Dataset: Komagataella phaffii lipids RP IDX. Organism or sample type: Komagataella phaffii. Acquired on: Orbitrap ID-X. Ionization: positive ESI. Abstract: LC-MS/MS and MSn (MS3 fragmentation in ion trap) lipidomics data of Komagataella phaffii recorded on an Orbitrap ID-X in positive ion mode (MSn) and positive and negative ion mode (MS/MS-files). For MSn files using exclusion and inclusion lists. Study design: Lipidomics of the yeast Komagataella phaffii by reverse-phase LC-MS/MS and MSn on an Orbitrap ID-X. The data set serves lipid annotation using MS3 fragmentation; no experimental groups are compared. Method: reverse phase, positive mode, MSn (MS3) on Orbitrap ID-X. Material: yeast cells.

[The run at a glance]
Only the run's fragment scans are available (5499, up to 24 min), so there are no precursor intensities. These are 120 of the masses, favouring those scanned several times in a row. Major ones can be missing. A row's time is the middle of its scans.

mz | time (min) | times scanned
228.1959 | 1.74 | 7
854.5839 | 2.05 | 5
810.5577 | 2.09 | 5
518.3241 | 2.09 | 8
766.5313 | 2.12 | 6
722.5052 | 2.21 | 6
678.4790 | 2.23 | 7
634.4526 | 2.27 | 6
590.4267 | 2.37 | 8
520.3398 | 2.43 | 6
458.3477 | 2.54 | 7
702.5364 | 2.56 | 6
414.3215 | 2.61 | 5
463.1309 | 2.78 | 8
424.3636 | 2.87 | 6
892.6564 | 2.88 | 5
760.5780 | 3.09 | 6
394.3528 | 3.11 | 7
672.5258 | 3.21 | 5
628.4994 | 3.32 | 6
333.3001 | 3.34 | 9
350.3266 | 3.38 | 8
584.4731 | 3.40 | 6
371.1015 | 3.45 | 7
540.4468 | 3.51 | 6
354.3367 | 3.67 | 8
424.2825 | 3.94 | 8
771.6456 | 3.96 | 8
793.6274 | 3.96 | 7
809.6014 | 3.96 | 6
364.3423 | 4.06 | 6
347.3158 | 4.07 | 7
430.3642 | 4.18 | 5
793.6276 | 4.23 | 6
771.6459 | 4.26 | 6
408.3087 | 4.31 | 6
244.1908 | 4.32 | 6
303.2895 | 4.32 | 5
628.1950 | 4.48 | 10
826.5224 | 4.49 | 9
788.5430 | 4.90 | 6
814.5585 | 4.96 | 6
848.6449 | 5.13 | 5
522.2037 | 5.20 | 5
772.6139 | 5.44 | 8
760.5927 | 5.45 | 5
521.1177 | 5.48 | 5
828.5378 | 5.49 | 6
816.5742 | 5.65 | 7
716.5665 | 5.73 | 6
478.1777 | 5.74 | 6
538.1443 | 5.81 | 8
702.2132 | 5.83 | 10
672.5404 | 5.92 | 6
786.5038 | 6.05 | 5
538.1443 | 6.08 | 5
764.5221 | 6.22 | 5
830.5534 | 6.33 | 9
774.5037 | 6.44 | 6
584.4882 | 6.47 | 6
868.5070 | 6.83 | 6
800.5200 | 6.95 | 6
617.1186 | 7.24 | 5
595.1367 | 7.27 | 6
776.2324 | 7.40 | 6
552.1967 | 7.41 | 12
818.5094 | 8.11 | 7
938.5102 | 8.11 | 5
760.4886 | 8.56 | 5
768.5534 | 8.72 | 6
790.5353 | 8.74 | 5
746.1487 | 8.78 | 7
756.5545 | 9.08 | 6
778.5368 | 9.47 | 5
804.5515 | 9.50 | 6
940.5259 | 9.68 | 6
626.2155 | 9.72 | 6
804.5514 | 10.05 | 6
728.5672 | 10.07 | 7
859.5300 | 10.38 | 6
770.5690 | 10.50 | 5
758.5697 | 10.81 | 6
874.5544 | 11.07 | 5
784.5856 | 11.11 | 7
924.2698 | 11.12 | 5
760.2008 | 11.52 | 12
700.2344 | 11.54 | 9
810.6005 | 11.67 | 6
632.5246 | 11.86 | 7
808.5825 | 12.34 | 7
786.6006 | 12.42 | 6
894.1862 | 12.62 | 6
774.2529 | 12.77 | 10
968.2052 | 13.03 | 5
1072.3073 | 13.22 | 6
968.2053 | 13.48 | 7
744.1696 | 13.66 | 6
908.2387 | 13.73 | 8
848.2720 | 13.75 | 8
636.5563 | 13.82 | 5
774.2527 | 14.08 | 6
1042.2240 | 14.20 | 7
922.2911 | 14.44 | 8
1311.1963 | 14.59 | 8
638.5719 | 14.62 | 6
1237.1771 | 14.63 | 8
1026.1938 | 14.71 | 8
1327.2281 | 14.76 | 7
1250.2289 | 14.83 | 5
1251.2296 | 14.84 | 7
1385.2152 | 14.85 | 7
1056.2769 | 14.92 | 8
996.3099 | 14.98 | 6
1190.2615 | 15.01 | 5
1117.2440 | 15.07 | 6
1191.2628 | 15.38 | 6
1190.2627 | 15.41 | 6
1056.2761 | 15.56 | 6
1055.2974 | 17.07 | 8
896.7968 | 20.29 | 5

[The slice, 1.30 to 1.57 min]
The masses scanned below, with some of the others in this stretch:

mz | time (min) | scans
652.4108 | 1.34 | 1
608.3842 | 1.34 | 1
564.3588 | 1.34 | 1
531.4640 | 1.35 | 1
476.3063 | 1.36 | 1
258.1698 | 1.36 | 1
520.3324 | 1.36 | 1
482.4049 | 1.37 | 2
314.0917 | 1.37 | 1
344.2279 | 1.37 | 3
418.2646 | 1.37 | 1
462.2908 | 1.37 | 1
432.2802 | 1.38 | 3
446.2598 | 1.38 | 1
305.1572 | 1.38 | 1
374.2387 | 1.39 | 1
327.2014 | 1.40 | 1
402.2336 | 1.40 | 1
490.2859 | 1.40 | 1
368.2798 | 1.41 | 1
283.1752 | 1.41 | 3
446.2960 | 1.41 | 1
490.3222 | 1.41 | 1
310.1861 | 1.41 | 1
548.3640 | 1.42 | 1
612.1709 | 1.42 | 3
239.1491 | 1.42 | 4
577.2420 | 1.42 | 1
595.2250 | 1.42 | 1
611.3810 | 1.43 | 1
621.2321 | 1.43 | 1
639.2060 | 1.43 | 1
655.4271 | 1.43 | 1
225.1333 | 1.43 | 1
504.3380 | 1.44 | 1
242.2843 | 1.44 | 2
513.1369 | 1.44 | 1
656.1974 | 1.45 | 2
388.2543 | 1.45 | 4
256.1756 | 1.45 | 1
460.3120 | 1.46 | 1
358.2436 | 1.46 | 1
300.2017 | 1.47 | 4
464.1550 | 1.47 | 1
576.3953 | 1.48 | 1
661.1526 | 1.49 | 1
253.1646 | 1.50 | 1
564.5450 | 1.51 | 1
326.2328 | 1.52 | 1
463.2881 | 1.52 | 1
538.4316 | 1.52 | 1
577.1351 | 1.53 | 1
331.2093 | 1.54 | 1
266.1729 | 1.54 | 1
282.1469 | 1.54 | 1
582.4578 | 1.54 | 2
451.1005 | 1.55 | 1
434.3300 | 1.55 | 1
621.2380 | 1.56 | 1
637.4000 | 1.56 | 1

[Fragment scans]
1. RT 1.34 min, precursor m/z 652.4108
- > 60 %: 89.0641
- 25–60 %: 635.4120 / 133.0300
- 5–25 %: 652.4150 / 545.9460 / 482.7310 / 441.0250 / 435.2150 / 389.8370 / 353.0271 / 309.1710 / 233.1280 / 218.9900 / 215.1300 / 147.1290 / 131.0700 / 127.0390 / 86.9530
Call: Low-mass fragments fit 131.0700 C6H11O3+, 127.0390 C6H7O3+. Formula: undetermined. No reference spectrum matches.

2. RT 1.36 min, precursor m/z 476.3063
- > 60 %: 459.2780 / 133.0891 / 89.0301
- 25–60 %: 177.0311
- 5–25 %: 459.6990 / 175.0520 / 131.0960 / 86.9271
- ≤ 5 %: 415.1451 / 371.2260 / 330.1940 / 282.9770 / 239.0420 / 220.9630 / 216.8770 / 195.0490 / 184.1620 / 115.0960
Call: Neutral losses: NH3 to 459.2780. Tentative composition C20H46NO11+.

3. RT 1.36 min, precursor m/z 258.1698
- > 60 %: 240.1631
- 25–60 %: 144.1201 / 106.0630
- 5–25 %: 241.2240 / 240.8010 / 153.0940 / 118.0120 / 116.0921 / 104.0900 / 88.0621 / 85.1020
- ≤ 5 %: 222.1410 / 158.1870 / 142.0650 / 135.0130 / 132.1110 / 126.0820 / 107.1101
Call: Tentative composition C13H24NO4+.

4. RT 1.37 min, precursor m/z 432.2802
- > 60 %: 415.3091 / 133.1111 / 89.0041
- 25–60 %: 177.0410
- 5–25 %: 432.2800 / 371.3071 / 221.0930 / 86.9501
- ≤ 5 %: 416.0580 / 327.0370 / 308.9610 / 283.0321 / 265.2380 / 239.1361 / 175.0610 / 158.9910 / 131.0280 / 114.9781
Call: Ion formula C18H42NO10+; adduct and structure open. A better scan would help confirm this. Some main peaks are unassigned, so the spectrum may be mixed.

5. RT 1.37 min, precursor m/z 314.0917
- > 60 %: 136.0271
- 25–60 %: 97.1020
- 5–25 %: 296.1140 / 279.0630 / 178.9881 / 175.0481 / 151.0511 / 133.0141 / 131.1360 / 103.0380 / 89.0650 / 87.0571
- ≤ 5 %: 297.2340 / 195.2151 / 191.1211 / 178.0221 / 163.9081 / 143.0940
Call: Tentatively 5'-Deoxy-5'-(methylsulfinyl)adenosine, C[S+]([O-])CC1OC(n2cnc3c(N)ncnc32)C(O)C1O (C11H15N5O4S, [M+H]+). A better scan would help confirm this.
Ranked candidates for C11H15N5O4S [M+H]+: 5'-Deoxy-5'-(methylsulfinyl)adenosine, C[S+]([O-])CC1OC(n2cnc3c(N)ncnc32)C(O)C1O (0.67) | other (0.33)

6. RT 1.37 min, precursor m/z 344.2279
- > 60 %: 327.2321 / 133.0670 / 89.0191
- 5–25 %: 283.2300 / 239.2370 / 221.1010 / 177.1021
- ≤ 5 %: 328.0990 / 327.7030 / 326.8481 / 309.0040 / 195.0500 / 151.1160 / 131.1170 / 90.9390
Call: Ion formula C14H34NO8+; adduct and structure open. A better scan would help confirm this. Some main peaks are unassigned, so the spectrum may be mixed.

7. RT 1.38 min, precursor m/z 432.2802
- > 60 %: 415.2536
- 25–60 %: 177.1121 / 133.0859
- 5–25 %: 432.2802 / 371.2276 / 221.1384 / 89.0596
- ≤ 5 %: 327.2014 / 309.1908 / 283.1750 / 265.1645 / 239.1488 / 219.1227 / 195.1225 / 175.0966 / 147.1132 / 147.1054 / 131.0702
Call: Neutral losses: NH3 to 415.2536. Likely Nonaethylene glycol, OCCOCCOCCOCCOCCOCCOCCOCCOCCO (C18H38O10, [M+NH4]+).
Ranked candidates for C18H38O10 [M+NH4]+: Nonaethylene glycol, OCCOCCOCCOCCOCCOCCOCCOCCOCCO (0.86) | other (0.14)

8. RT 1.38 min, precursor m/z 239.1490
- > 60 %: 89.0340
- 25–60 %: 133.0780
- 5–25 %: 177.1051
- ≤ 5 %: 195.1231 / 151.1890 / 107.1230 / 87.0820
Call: Ion formula C10H23O6+; adduct and structure open. A better scan would help confirm this. Some main peaks are unassigned, so the spectrum may be mixed.

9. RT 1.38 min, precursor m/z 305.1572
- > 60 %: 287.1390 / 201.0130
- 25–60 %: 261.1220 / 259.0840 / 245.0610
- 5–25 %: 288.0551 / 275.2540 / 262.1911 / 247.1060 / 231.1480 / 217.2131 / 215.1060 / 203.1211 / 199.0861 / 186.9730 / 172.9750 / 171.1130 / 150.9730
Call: Ion formula C12H26NaO7+; adduct and structure open. Another ion of the same compound would help confirm this. Some main peaks are unassigned, so the spectrum may be mixed.

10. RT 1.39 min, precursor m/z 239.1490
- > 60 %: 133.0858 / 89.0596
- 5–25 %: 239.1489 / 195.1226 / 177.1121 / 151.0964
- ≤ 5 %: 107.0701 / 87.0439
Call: Likely pentaethylene glycol, OCCOCCOCCOCCOCCO (C10H22O6, [M+H]+).
Ranked candidates for C10H22O6 [M+H]+: pentaethylene glycol, OCCOCCOCCOCCOCCO (0.90) | other (0.10)

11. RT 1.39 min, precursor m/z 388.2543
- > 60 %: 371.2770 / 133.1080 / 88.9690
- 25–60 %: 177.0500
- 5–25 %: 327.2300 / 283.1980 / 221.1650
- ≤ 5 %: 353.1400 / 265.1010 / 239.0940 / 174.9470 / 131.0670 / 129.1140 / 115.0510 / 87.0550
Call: Ion formula C16H38NO9+; adduct and structure open. A better scan would help confirm this. Some main peaks are unassigned, so the spectrum may be mixed.

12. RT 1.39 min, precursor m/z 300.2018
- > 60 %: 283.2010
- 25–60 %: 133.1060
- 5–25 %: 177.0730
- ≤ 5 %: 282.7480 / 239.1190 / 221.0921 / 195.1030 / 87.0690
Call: Ion formula C12H30NO7+; adduct and structure open. A better scan would help confirm this.

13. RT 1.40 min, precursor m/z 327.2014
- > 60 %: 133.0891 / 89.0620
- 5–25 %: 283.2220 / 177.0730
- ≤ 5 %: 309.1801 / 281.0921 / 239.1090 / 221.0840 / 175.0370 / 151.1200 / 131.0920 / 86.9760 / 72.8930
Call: Ion formula C14H31O8+; adduct and structure open. Some main peaks are unassigned, so the spectrum may be mixed.

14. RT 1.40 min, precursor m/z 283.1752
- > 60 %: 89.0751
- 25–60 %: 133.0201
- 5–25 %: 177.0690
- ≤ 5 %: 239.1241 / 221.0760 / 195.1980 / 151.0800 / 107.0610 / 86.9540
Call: Ion formula C12H27O7+; adduct and structure open. A better scan would help confirm this. Some main peaks are unassigned, so the spectrum may be mixed.

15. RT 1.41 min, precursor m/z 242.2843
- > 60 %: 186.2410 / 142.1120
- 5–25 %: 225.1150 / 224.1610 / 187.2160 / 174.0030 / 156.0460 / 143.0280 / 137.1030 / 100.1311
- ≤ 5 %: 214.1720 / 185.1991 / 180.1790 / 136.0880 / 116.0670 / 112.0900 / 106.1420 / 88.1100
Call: Tentative composition C16H36N+. Some main peaks are unassigned, so the spectrum may be mixed.

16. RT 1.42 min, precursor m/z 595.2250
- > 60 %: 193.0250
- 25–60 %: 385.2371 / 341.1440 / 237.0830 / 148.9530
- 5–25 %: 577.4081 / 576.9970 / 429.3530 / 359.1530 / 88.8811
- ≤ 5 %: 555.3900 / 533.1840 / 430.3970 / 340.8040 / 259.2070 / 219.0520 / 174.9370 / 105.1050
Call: Ranked ion formulas (unconfirmed): C32H33F2N2O7+, score 0.99. If right, neutral C32H32F2N2O7, [M+H]+. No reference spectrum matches.

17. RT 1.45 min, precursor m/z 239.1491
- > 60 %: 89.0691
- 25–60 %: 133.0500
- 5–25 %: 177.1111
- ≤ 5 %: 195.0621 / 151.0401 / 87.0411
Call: Ion formula C10H23O6+; adduct and structure open. A better scan would help confirm this. Some main peaks are unassigned, so the spectrum may be mixed.

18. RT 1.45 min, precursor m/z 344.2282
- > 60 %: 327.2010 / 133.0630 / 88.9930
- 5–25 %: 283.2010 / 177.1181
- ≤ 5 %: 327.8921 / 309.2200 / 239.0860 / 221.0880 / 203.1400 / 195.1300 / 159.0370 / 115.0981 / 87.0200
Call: Neutral losses: NH3 to 327.2010. Ion formula C14H34NO8+; adduct and structure open. A better scan would help confirm this. Some main peaks are unassigned, so the spectrum may be mixed.

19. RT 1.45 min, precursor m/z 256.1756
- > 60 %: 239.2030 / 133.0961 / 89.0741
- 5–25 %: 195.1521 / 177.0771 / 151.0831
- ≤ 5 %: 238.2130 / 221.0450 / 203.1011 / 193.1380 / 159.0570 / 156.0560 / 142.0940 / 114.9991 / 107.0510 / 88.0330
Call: Ion formula C10H26NO6+; adduct and structure open. A better scan would help confirm this. Some main peaks are unassigned, so the spectrum may be mixed.

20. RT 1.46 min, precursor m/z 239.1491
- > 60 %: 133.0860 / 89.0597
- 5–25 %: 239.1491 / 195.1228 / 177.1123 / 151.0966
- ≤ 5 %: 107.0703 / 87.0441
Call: Likely pentaethylene glycol, OCCOCCOCCOCCOCCO (C10H22O6, [M+H]+).
Ranked candidates for C10H22O6 [M+H]+: pentaethylene glycol, OCCOCCOCCOCCOCCO (0.90) | other (0.10)

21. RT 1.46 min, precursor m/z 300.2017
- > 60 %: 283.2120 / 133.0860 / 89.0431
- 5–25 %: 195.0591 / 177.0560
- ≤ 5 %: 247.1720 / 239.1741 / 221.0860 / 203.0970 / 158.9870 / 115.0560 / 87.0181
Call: Ion formula C12H30NO7+; adduct and structure open. A better scan would help confirm this.

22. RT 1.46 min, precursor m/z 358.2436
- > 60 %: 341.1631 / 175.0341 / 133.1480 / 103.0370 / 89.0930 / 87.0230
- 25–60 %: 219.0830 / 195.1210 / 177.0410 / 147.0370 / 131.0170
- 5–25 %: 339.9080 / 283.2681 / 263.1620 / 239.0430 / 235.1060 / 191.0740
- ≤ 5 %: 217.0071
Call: Ion formula C15H36NO8+; adduct and structure open. A better scan would help confirm this. Some main peaks are unassigned, so the spectrum may be mixed.

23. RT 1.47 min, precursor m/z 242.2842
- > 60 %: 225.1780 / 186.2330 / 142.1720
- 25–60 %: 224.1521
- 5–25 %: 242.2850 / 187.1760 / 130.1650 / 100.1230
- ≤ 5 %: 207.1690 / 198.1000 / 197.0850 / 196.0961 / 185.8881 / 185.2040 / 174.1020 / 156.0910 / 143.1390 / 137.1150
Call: Tentative composition C16H36N+.

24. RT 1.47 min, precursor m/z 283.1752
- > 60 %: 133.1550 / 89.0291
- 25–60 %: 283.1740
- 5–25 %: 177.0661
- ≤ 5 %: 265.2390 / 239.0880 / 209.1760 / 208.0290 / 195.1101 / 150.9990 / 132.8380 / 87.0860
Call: Ion formula C12H27O7+; adduct and structure open. A better scan would help confirm this. Some main peaks are unassigned, so the spectrum may be mixed.

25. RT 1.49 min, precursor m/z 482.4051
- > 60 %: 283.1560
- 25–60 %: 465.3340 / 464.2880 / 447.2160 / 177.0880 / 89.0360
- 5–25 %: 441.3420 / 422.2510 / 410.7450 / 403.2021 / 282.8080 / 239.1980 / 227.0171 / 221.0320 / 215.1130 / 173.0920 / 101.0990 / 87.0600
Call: Low-mass fragments fit 173.0920 C7H13N2O3+. Formula: undetermined. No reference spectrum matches.

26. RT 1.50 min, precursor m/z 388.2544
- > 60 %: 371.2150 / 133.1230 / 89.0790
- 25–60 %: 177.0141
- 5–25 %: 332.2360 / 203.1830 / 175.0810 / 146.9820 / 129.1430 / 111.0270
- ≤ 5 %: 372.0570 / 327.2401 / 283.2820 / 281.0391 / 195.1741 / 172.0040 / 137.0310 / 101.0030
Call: Ion formula C16H38NO9+; adduct and structure open. A better scan would help confirm this.

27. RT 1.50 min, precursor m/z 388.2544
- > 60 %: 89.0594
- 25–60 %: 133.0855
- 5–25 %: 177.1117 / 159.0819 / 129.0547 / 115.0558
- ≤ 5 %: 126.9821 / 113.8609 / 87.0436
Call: Likely Octaethylene glycol, OCCOCCOCCOCCOCCOCCOCCOCCO (C16H34O9, [M+NH4]+).
Ranked candidates for C16H34O9 [M+NH4]+: Octaethylene glycol, OCCOCCOCCOCCOCCOCCOCCOCCO (0.90) | other (0.10)

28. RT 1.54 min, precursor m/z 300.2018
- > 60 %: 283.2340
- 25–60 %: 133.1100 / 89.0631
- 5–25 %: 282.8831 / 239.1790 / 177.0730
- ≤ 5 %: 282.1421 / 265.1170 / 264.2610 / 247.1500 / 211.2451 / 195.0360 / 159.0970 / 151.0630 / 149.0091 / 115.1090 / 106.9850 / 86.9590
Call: Ion formula C12H30NO7+; adduct and structure open. A better scan would help confirm this. Some main peaks are unassigned, so the spectrum may be mixed.

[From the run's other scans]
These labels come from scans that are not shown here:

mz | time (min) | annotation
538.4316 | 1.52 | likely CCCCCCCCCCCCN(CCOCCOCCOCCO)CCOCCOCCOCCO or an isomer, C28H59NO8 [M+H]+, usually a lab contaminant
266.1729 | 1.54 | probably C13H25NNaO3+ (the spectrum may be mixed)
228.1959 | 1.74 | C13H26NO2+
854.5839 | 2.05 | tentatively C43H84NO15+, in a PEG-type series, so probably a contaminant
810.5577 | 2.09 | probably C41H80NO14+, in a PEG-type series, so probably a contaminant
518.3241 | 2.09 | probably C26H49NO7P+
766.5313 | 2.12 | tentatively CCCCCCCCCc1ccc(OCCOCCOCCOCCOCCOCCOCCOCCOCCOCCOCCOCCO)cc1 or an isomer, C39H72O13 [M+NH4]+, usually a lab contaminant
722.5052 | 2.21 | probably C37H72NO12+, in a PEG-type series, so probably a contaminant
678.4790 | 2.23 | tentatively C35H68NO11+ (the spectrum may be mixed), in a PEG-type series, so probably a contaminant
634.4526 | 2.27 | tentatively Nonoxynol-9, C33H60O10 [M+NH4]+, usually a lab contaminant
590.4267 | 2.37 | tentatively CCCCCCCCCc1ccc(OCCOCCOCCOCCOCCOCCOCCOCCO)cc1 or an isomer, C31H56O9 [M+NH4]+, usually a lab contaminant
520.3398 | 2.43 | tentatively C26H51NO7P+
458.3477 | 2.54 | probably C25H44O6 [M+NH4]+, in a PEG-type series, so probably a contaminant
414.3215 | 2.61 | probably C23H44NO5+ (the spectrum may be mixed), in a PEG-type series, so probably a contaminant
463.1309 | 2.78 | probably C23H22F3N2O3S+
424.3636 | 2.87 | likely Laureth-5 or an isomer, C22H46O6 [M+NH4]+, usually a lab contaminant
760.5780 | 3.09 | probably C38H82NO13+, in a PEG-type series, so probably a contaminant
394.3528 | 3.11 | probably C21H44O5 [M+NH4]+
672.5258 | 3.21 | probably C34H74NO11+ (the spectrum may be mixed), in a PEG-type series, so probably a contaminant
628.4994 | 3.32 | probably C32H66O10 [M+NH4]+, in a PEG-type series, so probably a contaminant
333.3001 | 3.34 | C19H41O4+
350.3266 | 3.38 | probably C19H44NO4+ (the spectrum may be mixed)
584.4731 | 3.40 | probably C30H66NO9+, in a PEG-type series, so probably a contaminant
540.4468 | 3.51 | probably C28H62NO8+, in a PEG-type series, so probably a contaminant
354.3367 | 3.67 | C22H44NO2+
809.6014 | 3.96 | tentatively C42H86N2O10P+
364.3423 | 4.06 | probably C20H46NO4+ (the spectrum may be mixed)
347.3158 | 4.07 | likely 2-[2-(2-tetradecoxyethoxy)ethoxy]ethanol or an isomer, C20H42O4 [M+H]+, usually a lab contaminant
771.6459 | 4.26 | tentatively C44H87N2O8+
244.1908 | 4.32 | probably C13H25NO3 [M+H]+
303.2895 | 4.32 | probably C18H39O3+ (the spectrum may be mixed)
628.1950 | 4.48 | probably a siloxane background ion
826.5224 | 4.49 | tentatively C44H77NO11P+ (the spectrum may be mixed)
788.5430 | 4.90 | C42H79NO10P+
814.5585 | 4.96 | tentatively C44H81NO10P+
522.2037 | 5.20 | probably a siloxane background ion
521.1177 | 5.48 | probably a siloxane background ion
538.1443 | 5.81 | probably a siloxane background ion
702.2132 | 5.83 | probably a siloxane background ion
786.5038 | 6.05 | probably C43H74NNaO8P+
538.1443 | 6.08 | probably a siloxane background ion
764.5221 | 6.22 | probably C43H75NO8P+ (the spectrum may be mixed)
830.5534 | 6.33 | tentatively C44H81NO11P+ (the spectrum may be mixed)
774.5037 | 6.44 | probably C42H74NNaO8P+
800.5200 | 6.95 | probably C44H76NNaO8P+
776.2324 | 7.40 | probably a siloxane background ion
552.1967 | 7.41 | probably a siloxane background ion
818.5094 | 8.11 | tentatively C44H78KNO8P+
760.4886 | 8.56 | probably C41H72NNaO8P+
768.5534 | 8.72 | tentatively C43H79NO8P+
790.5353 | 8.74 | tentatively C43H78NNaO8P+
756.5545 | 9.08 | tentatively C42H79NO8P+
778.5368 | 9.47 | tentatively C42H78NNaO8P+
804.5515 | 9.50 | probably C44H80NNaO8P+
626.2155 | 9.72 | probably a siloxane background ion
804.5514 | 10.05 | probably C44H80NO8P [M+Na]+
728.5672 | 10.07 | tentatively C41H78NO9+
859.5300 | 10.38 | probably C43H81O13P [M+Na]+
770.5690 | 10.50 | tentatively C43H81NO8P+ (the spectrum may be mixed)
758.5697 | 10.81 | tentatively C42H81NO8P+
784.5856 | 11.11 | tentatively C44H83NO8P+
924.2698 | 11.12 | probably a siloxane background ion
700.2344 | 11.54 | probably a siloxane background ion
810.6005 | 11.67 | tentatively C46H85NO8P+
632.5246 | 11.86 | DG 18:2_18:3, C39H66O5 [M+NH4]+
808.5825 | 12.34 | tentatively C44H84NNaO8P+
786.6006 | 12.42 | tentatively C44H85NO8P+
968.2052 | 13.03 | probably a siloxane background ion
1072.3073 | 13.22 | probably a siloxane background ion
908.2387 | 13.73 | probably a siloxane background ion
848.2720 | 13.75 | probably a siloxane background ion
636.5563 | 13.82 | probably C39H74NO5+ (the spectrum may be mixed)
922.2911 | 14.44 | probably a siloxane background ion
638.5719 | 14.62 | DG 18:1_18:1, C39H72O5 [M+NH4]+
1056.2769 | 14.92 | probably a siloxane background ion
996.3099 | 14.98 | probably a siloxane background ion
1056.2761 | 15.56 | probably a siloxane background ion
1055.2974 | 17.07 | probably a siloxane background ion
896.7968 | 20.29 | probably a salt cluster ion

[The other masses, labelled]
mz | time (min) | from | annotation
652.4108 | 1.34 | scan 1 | unassigned
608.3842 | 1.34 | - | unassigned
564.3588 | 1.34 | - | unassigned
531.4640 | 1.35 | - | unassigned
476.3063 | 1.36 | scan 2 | tentatively C20H46NO11+
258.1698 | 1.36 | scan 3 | tentatively C13H24NO4+
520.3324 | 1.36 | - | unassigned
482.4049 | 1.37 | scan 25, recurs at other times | unassigned (perhaps background, or a peak's tail)
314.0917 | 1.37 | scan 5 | tentatively 5'-Deoxy-5'-(methylsulfinyl)adenosine, C11H15N5O4S [M+H]+
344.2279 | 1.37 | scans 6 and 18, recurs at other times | probably C14H34NO8+ (the spectrum may be mixed) (perhaps background, or a peak's tail)
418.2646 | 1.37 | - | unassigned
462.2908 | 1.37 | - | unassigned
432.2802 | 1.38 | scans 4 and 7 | likely Nonaethylene glycol, C18H38O10 [M+NH4]+, usually a lab contaminant
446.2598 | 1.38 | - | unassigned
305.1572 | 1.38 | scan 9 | probably C12H26NaO7+ (the spectrum may be mixed)
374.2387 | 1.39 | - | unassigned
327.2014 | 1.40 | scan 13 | probably C14H31O8+ (the spectrum may be mixed)
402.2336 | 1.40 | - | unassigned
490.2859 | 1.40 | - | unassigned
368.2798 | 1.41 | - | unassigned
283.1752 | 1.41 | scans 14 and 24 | probably C12H27O7+ (the spectrum may be mixed)
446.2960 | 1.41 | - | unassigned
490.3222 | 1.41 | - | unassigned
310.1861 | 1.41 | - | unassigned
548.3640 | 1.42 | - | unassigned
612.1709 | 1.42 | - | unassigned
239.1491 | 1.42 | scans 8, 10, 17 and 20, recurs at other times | likely pentaethylene glycol, C10H22O6 [M+H]+, usually a lab contaminant (perhaps background, or a peak's tail)
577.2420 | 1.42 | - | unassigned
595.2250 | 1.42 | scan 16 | unassigned
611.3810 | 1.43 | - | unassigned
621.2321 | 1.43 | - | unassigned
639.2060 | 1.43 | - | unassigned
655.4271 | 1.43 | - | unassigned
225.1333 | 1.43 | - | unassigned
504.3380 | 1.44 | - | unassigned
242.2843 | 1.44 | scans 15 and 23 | tentatively C16H36N+ (the spectrum may be mixed)
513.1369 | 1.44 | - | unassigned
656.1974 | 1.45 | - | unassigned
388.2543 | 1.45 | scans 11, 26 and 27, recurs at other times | likely Octaethylene glycol, C16H34O9 [M+NH4]+, usually a lab contaminant (perhaps background, or a peak's tail)
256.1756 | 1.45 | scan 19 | probably C10H26NO6+ (the spectrum may be mixed)
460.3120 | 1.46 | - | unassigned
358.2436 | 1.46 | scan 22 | probably C15H36NO8+ (the spectrum may be mixed)
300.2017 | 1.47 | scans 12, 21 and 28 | probably C12H30NO7+
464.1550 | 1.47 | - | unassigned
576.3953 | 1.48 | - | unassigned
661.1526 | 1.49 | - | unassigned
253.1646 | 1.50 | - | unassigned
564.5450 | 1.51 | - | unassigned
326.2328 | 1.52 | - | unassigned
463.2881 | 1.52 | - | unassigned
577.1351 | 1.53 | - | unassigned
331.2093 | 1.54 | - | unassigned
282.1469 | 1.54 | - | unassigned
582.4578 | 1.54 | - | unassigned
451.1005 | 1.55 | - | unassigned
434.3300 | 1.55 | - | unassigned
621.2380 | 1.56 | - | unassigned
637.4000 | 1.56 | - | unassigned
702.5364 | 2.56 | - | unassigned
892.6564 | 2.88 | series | likely an ethoxylated polymer, one of a series 44.026 Da apart in neutral mass
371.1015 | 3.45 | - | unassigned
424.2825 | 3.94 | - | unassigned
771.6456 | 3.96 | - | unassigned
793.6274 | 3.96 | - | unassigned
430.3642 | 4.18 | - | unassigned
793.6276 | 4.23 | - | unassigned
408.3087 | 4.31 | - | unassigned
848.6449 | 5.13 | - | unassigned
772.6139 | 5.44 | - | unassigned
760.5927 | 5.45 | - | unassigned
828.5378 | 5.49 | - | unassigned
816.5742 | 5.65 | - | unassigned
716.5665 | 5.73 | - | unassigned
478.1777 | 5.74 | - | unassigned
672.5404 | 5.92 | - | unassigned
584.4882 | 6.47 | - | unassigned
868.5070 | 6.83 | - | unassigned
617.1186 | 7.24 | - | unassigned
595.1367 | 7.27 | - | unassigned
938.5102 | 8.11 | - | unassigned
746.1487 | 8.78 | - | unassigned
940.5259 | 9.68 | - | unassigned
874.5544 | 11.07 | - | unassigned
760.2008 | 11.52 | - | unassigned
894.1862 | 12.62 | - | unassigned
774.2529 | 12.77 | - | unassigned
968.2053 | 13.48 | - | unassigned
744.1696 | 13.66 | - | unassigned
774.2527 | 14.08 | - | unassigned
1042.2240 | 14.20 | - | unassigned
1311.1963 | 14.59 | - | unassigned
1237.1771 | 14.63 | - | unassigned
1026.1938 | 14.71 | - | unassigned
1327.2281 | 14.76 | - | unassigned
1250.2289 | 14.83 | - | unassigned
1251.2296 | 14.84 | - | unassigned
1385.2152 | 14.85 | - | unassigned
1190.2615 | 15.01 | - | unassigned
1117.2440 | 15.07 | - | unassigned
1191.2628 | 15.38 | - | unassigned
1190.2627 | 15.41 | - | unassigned